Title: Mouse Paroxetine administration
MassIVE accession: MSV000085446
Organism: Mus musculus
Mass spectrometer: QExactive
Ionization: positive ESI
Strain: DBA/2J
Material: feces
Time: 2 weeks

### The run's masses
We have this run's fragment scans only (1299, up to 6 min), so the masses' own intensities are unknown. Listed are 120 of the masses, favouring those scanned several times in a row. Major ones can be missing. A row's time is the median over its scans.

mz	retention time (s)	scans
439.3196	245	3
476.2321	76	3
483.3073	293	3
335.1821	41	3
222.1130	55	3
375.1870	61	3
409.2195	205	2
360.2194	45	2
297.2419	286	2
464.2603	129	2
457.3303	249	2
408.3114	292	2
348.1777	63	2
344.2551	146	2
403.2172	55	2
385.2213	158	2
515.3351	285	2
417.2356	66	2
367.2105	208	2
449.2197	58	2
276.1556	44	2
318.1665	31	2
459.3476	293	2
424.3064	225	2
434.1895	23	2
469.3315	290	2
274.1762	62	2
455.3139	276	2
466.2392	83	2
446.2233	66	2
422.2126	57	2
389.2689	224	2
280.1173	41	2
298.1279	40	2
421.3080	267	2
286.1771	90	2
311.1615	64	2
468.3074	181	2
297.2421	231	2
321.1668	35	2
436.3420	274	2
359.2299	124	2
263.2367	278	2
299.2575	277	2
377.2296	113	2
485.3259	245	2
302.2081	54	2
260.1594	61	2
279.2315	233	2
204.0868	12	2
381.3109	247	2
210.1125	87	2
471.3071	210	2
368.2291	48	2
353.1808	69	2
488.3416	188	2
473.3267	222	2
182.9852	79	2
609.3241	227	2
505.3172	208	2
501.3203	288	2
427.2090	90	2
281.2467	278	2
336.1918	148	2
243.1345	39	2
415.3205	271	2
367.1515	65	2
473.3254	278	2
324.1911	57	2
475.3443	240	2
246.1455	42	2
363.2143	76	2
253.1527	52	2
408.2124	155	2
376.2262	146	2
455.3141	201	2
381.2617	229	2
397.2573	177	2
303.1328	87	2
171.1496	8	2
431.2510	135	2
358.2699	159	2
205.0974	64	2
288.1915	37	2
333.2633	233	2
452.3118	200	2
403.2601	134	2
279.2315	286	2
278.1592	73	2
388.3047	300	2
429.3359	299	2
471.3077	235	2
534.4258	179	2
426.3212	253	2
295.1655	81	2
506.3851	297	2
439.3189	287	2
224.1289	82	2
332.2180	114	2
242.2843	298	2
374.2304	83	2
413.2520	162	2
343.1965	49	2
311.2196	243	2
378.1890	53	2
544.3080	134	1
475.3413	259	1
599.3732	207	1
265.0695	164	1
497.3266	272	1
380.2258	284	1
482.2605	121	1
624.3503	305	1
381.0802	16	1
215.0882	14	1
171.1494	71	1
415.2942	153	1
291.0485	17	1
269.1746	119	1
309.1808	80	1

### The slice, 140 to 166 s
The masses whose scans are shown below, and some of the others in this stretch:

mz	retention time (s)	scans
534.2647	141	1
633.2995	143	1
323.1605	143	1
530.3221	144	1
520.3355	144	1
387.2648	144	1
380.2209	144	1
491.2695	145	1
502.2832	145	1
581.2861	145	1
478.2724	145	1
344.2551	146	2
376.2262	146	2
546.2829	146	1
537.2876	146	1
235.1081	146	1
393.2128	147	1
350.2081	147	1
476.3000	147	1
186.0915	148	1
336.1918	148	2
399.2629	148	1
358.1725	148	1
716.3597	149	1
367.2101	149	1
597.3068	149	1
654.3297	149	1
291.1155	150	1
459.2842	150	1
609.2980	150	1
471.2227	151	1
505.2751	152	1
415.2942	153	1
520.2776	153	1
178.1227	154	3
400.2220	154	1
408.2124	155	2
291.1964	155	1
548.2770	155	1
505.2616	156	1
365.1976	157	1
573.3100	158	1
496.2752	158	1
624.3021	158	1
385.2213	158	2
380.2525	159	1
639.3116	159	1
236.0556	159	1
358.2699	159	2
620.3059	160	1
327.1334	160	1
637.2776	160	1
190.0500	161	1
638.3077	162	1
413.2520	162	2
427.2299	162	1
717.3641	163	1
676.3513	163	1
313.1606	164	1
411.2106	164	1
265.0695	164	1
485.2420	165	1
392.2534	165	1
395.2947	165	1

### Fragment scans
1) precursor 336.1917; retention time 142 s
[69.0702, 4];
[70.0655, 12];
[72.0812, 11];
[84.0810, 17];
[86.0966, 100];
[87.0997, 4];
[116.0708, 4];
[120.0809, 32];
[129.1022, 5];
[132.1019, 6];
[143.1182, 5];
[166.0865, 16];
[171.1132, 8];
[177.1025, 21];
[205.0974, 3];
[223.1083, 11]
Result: [M+H]+ of C17H25N3O4; a weak lead is Ile-Gly-Phe, CCC(C)C(N)C(=O)NCC(=O)NC(Cc1ccccc1)C(=O)O or something close to it.
Fragment ions: 70.0655 = C4H8N+ | 72.0812 = C4H10N+ | 84.0810 = C5H10N+ | 86.0966 = C5H12N+ | 116.0708 = C5H10NO2+ | 132.1019 = C6H14NO2+ | 143.1182 = C7H15N2O+ (C10H11NO3 lost) | 166.0865 = C9H12NO2+ (C8H14N2O2 lost) | 171.1132 = C8H15N2O2+ (C9H11NO2 lost) | 177.1025 = C10H13N2O+ (C7H13NO3 lost) | 223.1083 = C11H15N2O3+ (C6H11NO lost)

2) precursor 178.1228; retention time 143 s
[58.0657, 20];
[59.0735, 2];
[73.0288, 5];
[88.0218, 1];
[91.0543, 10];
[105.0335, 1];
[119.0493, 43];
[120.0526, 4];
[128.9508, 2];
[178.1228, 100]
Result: The ion is C11H16NO+. Class: Benzene and substituted derivatives.
Candidates for C11H16NO [M]+, with the chance of each: 0.34 (3-formylphenyl)methyl-trimethylazanium, C[N+](C)(C)Cc1cccc(C=O)c1 | 0.27 (2-formylphenyl)methyl-trimethylazanium, C[N+](C)(C)Cc1ccccc1C=O | 0.16 trimethyl(phenacyl)azanium, C[N+](C)(C)CC(=O)c1ccccc1 | 0.04 (4-formylphenyl)methyl-trimethylazanium, C[N+](C)(C)Cc1ccc(C=O)cc1 | 0.19 not listed
Fragment ions: 58.0657 = C3H8N+ (C8H8O lost) | 91.0543 = C7H7+ (C4H9NO lost) | 119.0493 = C8H7O+ (C3H9N lost) | 178.1228 = precursor

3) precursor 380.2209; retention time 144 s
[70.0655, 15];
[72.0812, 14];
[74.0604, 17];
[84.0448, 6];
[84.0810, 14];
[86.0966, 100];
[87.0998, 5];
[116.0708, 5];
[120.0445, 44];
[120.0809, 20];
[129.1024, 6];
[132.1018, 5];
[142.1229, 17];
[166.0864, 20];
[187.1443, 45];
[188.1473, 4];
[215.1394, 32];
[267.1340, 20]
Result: [M+H]+ of C19H29N3O5; a weak lead is Ile-Thr-Phe, CCC(C)C(N)C(=O)NC(C(=O)NC(Cc1ccccc1)C(=O)O)C(C)O or something close to it. Class: Polypeptides.
Fragment ions: 70.0655 = C4H8N+ | 72.0812 = C4H10N+ | 74.0604 = C3H8NO+ | 84.0448 = C4H6NO+ | 84.0810 = C5H10N+ | 86.0966 = C5H12N+ | 116.0708 = C5H10NO2+ | 120.0445 = C7H6NO+ | 132.1018 = C6H14NO2+ | 142.1229 = C8H16NO+ | 166.0864 = C9H12NO2+ | 187.1443 = C9H19N2O2+ (C10H11NO3 lost) | 215.1394 = C10H19N2O3+ (C9H11NO2 lost) | 267.1340 = C13H19N2O4+ (C6H11NO lost)

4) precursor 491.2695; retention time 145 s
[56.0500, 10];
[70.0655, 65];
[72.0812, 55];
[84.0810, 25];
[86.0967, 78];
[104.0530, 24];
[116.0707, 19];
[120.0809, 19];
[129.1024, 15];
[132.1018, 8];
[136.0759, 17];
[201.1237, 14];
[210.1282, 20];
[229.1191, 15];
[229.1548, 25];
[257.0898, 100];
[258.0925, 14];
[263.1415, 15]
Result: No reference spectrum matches. No confident formula. By mass alone: 116.0707 C5H10NO2+, 86.0967 C5H12N+, 84.0810 C5H10N+, 72.0812 C4H10N+, 70.0655 C4H8N+, 56.0500 C3H6N+. Often a marker: 86.0967 (leucine or isoleucine immonium), 84.0810 (lysine or pipecolate immonium), 70.0655 (proline immonium); isomers are possible.

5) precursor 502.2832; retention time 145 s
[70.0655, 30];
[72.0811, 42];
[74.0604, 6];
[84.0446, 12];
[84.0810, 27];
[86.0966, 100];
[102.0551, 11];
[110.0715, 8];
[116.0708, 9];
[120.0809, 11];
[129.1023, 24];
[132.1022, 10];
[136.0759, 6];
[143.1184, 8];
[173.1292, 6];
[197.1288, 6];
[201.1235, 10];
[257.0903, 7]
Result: Best ion formula, uncertain: C22H40N5O8+.
Fragment ions: 70.0655 = C4H8N+ | 72.0811 = C4H10N+ | 74.0604 = C3H8NO+ | 84.0446 = C4H6NO+ | 84.0810 = C5H10N+ | 86.0966 = C5H12N+ | 102.0551 = C4H8NO2+ | 110.0715 = C5H8N3+ | 116.0708 = C5H10NO2+ | 132.1022 = C6H14NO2+ | 136.0759 = C8H10NO+ | 143.1184 = C7H15N2O+ | 173.1292 = C8H17N2O2+ | 197.1288 = C10H17N2O2+ | 201.1235 = C9H17N2O3+

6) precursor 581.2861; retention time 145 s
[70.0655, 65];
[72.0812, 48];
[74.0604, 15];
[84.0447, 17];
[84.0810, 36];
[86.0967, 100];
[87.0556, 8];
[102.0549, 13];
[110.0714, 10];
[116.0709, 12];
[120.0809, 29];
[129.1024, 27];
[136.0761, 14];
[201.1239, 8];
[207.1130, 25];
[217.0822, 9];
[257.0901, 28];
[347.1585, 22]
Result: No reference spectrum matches. No confident formula. By mass alone: 116.0709 C5H10NO2+, 102.0549 C4H8NO2+, 87.0556 C3H7N2O+, 86.0967 C5H12N+, 84.0810 C5H10N+, 84.0447 C4H6NO+, 74.0604 C3H8NO+, 72.0812 C4H10N+, 70.0655 C4H8N+. Often a marker: 86.0967 (leucine or isoleucine immonium), 84.0810 (lysine or pipecolate immonium), 84.0447 (glutamate or glutamine fragment); isomers are possible.

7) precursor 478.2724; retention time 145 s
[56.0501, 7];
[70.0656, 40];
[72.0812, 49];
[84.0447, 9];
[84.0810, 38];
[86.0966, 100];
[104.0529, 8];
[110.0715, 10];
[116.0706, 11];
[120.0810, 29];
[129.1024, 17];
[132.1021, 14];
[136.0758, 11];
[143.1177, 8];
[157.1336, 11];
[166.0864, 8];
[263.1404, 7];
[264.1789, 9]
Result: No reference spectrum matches. No confident formula. By mass alone: 116.0706 C5H10NO2+, 86.0966 C5H12N+, 84.0810 C5H10N+, 84.0447 C4H6NO+, 72.0812 C4H10N+, 70.0656 C4H8N+, 56.0501 C3H6N+. Often a marker: 86.0966 (leucine or isoleucine immonium), 84.0810 (lysine or pipecolate immonium), 70.0656 (proline immonium); isomers are possible.

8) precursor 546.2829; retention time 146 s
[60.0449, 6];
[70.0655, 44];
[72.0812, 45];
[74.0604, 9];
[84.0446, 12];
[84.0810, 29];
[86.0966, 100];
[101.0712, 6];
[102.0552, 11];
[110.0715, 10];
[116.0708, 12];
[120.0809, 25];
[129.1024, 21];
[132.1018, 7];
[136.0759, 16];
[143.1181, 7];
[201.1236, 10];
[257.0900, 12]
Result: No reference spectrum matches. No confident formula. By mass alone: 116.0708 C5H10NO2+, 102.0552 C4H8NO2+, 101.0712 C4H9N2O+, 86.0966 C5H12N+, 84.0810 C5H10N+, 84.0446 C4H6NO+, 74.0604 C3H8NO+, 72.0812 C4H10N+, 70.0655 C4H8N+, 60.0449 C2H6NO+. Often a marker: 86.0966 (leucine or isoleucine immonium), 84.0810 (lysine or pipecolate immonium), 70.0655 (proline immonium); isomers are possible.

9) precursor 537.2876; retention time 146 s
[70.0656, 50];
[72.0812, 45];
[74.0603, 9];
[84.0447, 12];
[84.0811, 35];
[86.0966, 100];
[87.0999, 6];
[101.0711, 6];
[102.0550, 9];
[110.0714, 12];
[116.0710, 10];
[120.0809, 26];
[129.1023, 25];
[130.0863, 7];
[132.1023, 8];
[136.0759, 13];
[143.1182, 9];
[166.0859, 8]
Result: Best ion formula, uncertain: C26H41N4O8+.
Fragment ions: 70.0656 = C4H8N+ | 72.0812 = C4H10N+ | 74.0603 = C3H8NO+ | 84.0447 = C4H6NO+ | 84.0811 = C5H10N+ | 86.0966 = C5H12N+ | 101.0711 = C4H9N2O+ | 102.0550 = C4H8NO2+ | 110.0714 = C5H8N3+ | 116.0710 = C5H10NO2+ | 132.1023 = C6H14NO2+ | 136.0759 = C8H10NO+ | 143.1182 = C7H15N2O+ | 166.0859 = C9H12NO2+

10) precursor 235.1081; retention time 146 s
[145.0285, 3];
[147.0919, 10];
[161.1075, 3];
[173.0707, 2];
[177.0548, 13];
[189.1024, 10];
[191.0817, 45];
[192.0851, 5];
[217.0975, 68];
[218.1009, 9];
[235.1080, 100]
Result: Tentatively 4-(2-hydroxyethyl)-6,7-dimethyl-1H-quinoxaline-2,3-dione, Cc1cc2[nH]c(=O)c(=O)n(CCO)c2cc1C (C12H14N2O3, [M+H]+).
Candidates for C12H14N2O3 [M+H]+, with the chance of each: 0.59 4-(2-hydroxyethyl)-6,7-dimethyl-1H-quinoxaline-2,3-dione, Cc1cc2[nH]c(=O)c(=O)n(CCO)c2cc1C | 0.06 6-methyl-4-morpholin-4-yl-1H-furo[3,4-c]pyridin-3-one, Cc1cc2c(c(N3CCOCC3)n1)C(=O)OC2 | 0.35 not listed
Fragment ions: 145.0285 = C9H5O2+ (C3H10N2O lost) | 147.0919 = C9H11N2+ (C3H4O3 lost) | 161.1075 = C10H13N2+ (C2H2O3 lost) | 177.0548 = C10H9O3+ (C2H6N2 lost) | 189.1024 = C11H13N2O+ (CH2O2 lost) | 191.0817 = C10H11N2O2+ (C2H4O lost) | 217.0975 = C12H13N2O2+ (H2O lost) | 235.1080 = precursor

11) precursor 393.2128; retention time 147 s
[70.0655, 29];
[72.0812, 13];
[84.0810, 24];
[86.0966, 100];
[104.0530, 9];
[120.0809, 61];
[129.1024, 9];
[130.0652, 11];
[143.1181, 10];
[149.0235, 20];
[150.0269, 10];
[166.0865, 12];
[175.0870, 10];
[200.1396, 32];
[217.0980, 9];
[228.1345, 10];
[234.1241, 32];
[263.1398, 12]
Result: [M+H]+ of C19H28N4O5; a weak lead is Asn-Ile-Phe, CCC(C)C(NC(=O)C(N)CC(N)=O)C(=O)NC(Cc1ccccc1)C(=O)O or something close to it.
Fragment ions: 70.0655 = C4H8N+ | 72.0812 = C4H10N+ | 84.0810 = C5H10N+ | 86.0966 = C5H12N+ | 130.0652 = C9H8N+ | 143.1181 = C7H15N2O+ | 149.0235 = C8H5O3+ | 166.0865 = C9H12NO2+ | 175.0870 = C10H11N2O+ | 200.1396 = C9H18N3O2+ (C10H11NO3 lost) | 217.0980 = C12H13N2O2+ (C7H16N2O3 lost) | 228.1345 = C10H18N3O3+ (C9H11NO2 lost) | 234.1241 = C12H16N3O2+ (C7H13NO3 lost) | 263.1398 = C14H19N2O3+ (C5H10N2O2 lost)

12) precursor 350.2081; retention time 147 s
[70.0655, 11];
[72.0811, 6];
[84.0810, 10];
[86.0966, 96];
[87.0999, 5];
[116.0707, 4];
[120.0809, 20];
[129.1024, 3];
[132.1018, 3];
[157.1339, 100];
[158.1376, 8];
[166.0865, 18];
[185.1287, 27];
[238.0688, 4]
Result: Likely formula C18H27N3O4 ([M+H]+, ion C18H28N3O4+).
Candidates for C18H27N3O4 [M+H]+, with the chance of each: 0.08 Ala-Ile-Phe, CCC(C)C(NC(=O)C(C)N)C(=O)NC(Cc1ccccc1)C(=O)O | 0.05 Leu-Ala-Phe, CC(C)CC(N)C(=O)NC(C)C(=O)NC(Cc1ccccc1)C(=O)O | 0.87 not listed
Fragment ions: 70.0655 = C4H8N+ | 72.0811 = C4H10N+ | 84.0810 = C5H10N+ | 86.0966 = C5H12N+ | 116.0707 = C5H10NO2+ | 157.1339 = C8H17N2O+ (C10H11NO3 lost) | 166.0865 = C9H12NO2+ (C9H16N2O2 lost) | 185.1287 = C9H17N2O2+ (C9H11NO2 lost)

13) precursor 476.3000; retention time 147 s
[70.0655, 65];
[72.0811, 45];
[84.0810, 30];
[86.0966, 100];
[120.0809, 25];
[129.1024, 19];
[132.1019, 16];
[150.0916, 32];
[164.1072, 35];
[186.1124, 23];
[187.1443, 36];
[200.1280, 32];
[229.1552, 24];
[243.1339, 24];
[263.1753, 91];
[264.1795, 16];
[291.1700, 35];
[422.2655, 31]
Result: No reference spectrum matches. No confident formula. By mass alone: 86.0966 C5H12N+, 84.0810 C5H10N+, 72.0811 C4H10N+, 70.0655 C4H8N+. Often a marker: 86.0966 (leucine or isoleucine immonium), 84.0810 (lysine or pipecolate immonium), 70.0655 (proline immonium); isomers are possible.

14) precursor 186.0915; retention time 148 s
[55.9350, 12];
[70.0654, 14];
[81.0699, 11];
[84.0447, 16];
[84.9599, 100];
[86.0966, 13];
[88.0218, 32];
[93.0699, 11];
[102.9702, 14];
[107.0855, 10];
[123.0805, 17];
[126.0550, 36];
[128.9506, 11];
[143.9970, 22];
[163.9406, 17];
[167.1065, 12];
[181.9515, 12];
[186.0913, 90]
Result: Best ion formula, uncertain: C12H12NO+. This spectrum alone may not be enough to confirm it. Some main peaks are unassigned, so the spectrum may be mixed.

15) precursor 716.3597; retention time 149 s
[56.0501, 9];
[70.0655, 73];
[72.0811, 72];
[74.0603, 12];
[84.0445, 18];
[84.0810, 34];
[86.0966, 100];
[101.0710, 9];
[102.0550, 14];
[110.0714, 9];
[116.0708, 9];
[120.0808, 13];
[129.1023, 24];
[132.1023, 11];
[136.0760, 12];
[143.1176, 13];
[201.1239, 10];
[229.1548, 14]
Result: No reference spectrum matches. No confident formula. By mass alone: 116.0708 C5H10NO2+, 102.0550 C4H8NO2+, 101.0710 C4H9N2O+, 86.0966 C5H12N+, 84.0810 C5H10N+, 84.0445 C4H6NO+, 74.0603 C3H8NO+, 72.0811 C4H10N+, 70.0655 C4H8N+, 56.0501 C3H6N+. Often a marker: 86.0966 (leucine or isoleucine immonium), 84.0810 (lysine or pipecolate immonium), 84.0445 (glutamate or glutamine fragment); isomers are possible.

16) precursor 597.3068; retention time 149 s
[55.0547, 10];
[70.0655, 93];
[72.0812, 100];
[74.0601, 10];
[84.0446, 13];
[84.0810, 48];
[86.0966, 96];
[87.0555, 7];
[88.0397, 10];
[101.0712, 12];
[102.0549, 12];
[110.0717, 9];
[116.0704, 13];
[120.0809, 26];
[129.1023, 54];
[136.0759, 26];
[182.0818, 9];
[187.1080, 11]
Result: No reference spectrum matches. No confident formula. By mass alone: 116.0704 C5H10NO2+, 102.0549 C4H8NO2+, 101.0712 C4H9N2O+, 88.0397 C3H6NO2+, 87.0555 C3H7N2O+, 86.0966 C5H12N+, 84.0810 C5H10N+, 84.0446 C4H6NO+, 74.0601 C3H8NO+, 72.0812 C4H10N+, 70.0655 C4H8N+, 55.0547 C4H7+. Often a marker: 86.0966 (leucine or isoleucine immonium), 84.0810 (lysine or pipecolate immonium), 70.0655 (proline immonium); isomers are possible.

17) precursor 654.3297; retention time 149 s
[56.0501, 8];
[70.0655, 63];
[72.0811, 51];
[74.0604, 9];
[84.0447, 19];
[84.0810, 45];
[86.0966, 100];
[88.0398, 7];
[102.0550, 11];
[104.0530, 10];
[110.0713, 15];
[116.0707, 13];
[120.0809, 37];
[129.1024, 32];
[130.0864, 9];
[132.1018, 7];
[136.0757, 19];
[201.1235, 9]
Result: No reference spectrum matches. No confident formula. By mass alone: 116.0707 C5H10NO2+, 102.0550 C4H8NO2+, 88.0398 C3H6NO2+, 86.0966 C5H12N+, 84.0810 C5H10N+, 84.0447 C4H6NO+, 74.0604 C3H8NO+, 72.0811 C4H10N+, 70.0655 C4H8N+, 56.0501 C3H6N+. Often a marker: 86.0966 (leucine or isoleucine immonium), 84.0810 (lysine or pipecolate immonium), 84.0447 (glutamate or glutamine fragment); isomers are possible.

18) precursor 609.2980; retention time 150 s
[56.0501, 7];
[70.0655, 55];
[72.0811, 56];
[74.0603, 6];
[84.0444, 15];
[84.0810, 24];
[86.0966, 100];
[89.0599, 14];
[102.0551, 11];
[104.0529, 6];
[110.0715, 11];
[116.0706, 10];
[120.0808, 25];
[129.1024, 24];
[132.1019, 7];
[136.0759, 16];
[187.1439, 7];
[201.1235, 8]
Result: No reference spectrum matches. No confident formula. By mass alone: 116.0706 C5H10NO2+, 102.0551 C4H8NO2+, 89.0599 C4H9O2+, 86.0966 C5H12N+, 84.0810 C5H10N+, 84.0444 C4H6NO+, 74.0603 C3H8NO+, 72.0811 C4H10N+, 70.0655 C4H8N+, 56.0501 C3H6N+. Often a marker: 86.0966 (leucine or isoleucine immonium), 84.0810 (lysine or pipecolate immonium), 84.0444 (glutamate or glutamine fragment); isomers are possible.

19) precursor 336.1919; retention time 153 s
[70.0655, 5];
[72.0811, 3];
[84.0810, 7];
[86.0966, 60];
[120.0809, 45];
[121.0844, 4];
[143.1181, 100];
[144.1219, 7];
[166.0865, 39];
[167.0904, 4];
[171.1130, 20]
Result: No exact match. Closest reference: H-Leu-Phe-OH, CC(C)CC(N)C(=O)NC(Cc1ccccc1)C(=O)O ([M+H]+ 279.1703), shifted by +57.0215 (+C2H3NO). Likely C17H25N3O4, observed as [M+H]+. The scaffold is a hypothesis.
Fragment ions: 70.0655 = C4H8N+ | 72.0811 = C4H10N+ | 84.0810 = C5H10N+ | 86.0966 = C5H12N+ | 143.1181 = C7H15N2O+ (C10H11NO3 lost) | 166.0865 = C9H12NO2+ (C8H14N2O2 lost)

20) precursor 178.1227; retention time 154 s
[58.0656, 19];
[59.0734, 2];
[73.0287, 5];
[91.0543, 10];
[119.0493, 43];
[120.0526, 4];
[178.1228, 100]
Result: The ion is C11H16NO+.
Candidates for C11H16NO [M]+, with the chance of each: 0.34 (3-formylphenyl)methyl-trimethylazanium, C[N+](C)(C)Cc1cccc(C=O)c1 | 0.27 (2-formylphenyl)methyl-trimethylazanium, C[N+](C)(C)Cc1ccccc1C=O | 0.16 trimethyl(phenacyl)azanium, C[N+](C)(C)CC(=O)c1ccccc1 | 0.04 (4-formylphenyl)methyl-trimethylazanium, C[N+](C)(C)Cc1ccc(C=O)cc1 | 0.19 not listed
Fragment ions: 58.0656 = C3H8N+ (C8H8O lost) | 91.0543 = C7H7+ (C4H9NO lost) | 119.0493 = C8H7O+ (C3H9N lost) | 178.1228 = precursor

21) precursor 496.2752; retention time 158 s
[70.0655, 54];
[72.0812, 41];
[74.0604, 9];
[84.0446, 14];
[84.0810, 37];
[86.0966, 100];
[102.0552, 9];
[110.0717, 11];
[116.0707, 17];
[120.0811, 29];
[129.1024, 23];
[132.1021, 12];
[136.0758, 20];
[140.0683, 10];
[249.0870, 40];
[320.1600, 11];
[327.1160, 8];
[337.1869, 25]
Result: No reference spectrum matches. No confident formula. By mass alone: 116.0707 C5H10NO2+, 102.0552 C4H8NO2+, 86.0966 C5H12N+, 84.0810 C5H10N+, 84.0446 C4H6NO+, 74.0604 C3H8NO+, 72.0812 C4H10N+, 70.0655 C4H8N+. Often a marker: 86.0966 (leucine or isoleucine immonium), 84.0810 (lysine or pipecolate immonium), 70.0655 (proline immonium); isomers are possible.

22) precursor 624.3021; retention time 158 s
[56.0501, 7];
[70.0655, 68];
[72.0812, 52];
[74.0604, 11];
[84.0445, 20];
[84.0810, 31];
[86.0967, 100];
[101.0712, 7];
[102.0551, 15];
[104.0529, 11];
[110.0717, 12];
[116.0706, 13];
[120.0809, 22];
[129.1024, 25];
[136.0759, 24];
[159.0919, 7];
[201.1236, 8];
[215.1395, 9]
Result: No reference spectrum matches. No confident formula. By mass alone: 159.0919 C10H11N2+, 116.0706 C5H10NO2+, 102.0551 C4H8NO2+, 101.0712 C4H9N2O+, 86.0967 C5H12N+, 84.0810 C5H10N+, 84.0445 C4H6NO+, 74.0604 C3H8NO+, 72.0812 C4H10N+, 70.0655 C4H8N+, 56.0501 C3H6N+. Often a marker: 86.0967 (leucine or isoleucine immonium), 84.0810 (lysine or pipecolate immonium), 84.0445 (glutamate or glutamine fragment); isomers are possible.

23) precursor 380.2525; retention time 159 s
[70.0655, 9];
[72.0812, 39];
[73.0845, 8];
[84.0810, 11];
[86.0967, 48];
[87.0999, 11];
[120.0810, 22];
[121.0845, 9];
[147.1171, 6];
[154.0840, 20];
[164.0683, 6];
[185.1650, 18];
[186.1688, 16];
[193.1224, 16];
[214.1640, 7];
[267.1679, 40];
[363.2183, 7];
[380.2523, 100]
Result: Likely formula C18H35N3O4 ([M+Na]+, ion C18H35N3NaO4+).
Fragment ions: 70.0655 = C4H8N+ | 72.0812 = C4H10N+ | 84.0810 = C5H10N+ | 86.0967 = C5H12N+ | 147.1171 = C11H15+ | 154.0840 = C6H13NNaO2+ | 164.0683 = C7H11NNaO2+ | 185.1650 = C10H21N2O+ (C8H14NNaO3 lost) | 193.1224 = C12H17O2+ | 267.1679 = C12H24N2NaO3+ (C6H11NO lost) | 380.2523 = precursor

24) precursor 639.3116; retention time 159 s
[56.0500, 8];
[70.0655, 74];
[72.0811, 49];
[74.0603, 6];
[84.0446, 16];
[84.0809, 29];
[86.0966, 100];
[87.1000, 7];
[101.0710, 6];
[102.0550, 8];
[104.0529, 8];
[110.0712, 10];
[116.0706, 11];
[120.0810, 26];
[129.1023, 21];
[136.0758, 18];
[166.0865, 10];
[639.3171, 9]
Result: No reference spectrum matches. No confident formula. By mass alone: 116.0706 C5H10NO2+, 102.0550 C4H8NO2+, 101.0710 C4H9N2O+, 86.0966 C5H12N+, 84.0809 C5H10N+, 84.0446 C4H6NO+, 74.0603 C3H8NO+, 72.0811 C4H10N+, 70.0655 C4H8N+, 56.0500 C3H6N+. Often a marker: 86.0966 (leucine or isoleucine immonium), 84.0809 (lysine or pipecolate immonium), 84.0446 (glutamate or glutamine fragment); isomers are possible.

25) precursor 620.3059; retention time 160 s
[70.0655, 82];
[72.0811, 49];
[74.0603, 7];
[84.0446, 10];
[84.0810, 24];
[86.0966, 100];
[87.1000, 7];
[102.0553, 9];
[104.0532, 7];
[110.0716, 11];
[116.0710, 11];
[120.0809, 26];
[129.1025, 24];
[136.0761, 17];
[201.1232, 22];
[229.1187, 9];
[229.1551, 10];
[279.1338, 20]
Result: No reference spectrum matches. No confident formula. By mass alone: 116.0710 C5H10NO2+, 102.0553 C4H8NO2+, 86.0966 C5H12N+, 84.0810 C5H10N+, 84.0446 C4H6NO+, 74.0603 C3H8NO+, 72.0811 C4H10N+, 70.0655 C4H8N+. Often a marker: 86.0966 (leucine or isoleucine immonium), 84.0810 (lysine or pipecolate immonium), 70.0655 (proline immonium); isomers are possible.

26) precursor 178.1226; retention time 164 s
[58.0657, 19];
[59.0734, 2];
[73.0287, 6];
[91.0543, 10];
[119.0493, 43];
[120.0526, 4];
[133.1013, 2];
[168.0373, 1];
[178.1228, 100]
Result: The ion is C11H16NO+.
Candidates for C11H16NO [M]+, with the chance of each: 0.34 (3-formylphenyl)methyl-trimethylazanium, C[N+](C)(C)Cc1cccc(C=O)c1 | 0.27 (2-formylphenyl)methyl-trimethylazanium, C[N+](C)(C)Cc1ccccc1C=O | 0.16 trimethyl(phenacyl)azanium, C[N+](C)(C)CC(=O)c1ccccc1 | 0.04 (4-formylphenyl)methyl-trimethylazanium, C[N+](C)(C)Cc1ccc(C=O)cc1 | 0.19 not listed
Fragment ions: 58.0657 = C3H8N+ (C8H8O lost) | 91.0543 = C7H7+ (C4H9NO lost) | 119.0493 = C8H7O+ (C3H9N lost) | 133.1013 = C10H13+ (CH3NO lost) | 178.1228 = precursor

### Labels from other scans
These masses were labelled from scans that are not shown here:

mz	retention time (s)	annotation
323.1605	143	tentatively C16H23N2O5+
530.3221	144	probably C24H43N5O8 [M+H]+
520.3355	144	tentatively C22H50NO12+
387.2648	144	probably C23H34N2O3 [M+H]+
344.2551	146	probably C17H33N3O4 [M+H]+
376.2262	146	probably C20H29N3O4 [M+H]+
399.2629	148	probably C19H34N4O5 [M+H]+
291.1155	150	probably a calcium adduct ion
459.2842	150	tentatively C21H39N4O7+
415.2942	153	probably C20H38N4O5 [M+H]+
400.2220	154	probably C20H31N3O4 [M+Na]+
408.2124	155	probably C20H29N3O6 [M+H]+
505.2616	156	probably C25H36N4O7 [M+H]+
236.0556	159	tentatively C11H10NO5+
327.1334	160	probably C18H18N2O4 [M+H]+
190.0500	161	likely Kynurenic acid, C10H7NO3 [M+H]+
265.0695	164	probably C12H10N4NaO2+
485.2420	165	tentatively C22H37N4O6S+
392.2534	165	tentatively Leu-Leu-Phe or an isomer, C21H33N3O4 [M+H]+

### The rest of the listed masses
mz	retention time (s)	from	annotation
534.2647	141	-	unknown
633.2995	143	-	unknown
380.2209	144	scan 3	tentatively Ile-Thr-Phe or an isomer, C19H29N3O5 [M+H]+
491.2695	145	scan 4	unknown
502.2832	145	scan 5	tentatively C22H40N5O8+
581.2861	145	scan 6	unknown
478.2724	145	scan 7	unknown
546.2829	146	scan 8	unknown
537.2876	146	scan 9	tentatively C26H41N4O8+
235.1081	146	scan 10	tentatively 4-(2-hydroxyethyl)-6,7-dimethyl-1H-quinoxaline-2,3-dione, C12H14N2O3 [M+H]+
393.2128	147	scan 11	tentatively Asn-Ile-Phe or an isomer, C19H28N4O5 [M+H]+
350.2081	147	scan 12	probably C18H27N3O4 [M+H]+
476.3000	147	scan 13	unknown
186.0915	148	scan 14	tentatively C12H12NO+ (the spectrum may be mixed)
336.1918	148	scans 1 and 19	tentatively Ile-Gly-Phe or an isomer, C17H25N3O4 [M+H]+
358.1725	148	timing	probably [M+Na]+ of the molecule that gives 336.1918 (tentatively Ile-Gly-Phe or an isomer)
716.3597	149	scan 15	unknown
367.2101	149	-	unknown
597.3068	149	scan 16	unknown
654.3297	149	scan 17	unknown
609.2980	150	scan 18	unknown
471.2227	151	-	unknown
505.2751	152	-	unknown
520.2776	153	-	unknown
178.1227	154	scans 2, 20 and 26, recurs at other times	C11H16NO+ (perhaps background, or a peak's tail)
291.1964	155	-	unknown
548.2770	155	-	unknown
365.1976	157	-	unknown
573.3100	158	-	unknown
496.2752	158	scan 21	unknown
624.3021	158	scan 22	unknown
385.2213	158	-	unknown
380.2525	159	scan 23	probably C18H35N3O4 [M+Na]+
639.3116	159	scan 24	unknown
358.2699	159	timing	probably [M+H]+ of the molecule that gives 380.2525 (C18H35N3O4)
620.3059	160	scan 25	unknown
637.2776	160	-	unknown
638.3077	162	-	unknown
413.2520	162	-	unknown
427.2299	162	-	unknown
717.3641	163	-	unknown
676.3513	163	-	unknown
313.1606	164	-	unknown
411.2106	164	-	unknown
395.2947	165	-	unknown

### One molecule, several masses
- At 148 s, 2 masses probably come from one molecule, tentatively Ile-Gly-Phe or an isomer (C17H25N3O4): 336.1918 [M+H]+ and 358.1725 [M+Na]+.
- At 159 s, 2 masses probably come from one molecule, C18H35N3O4: 380.2525 [M+Na]+ and 358.2699 [M+H]+.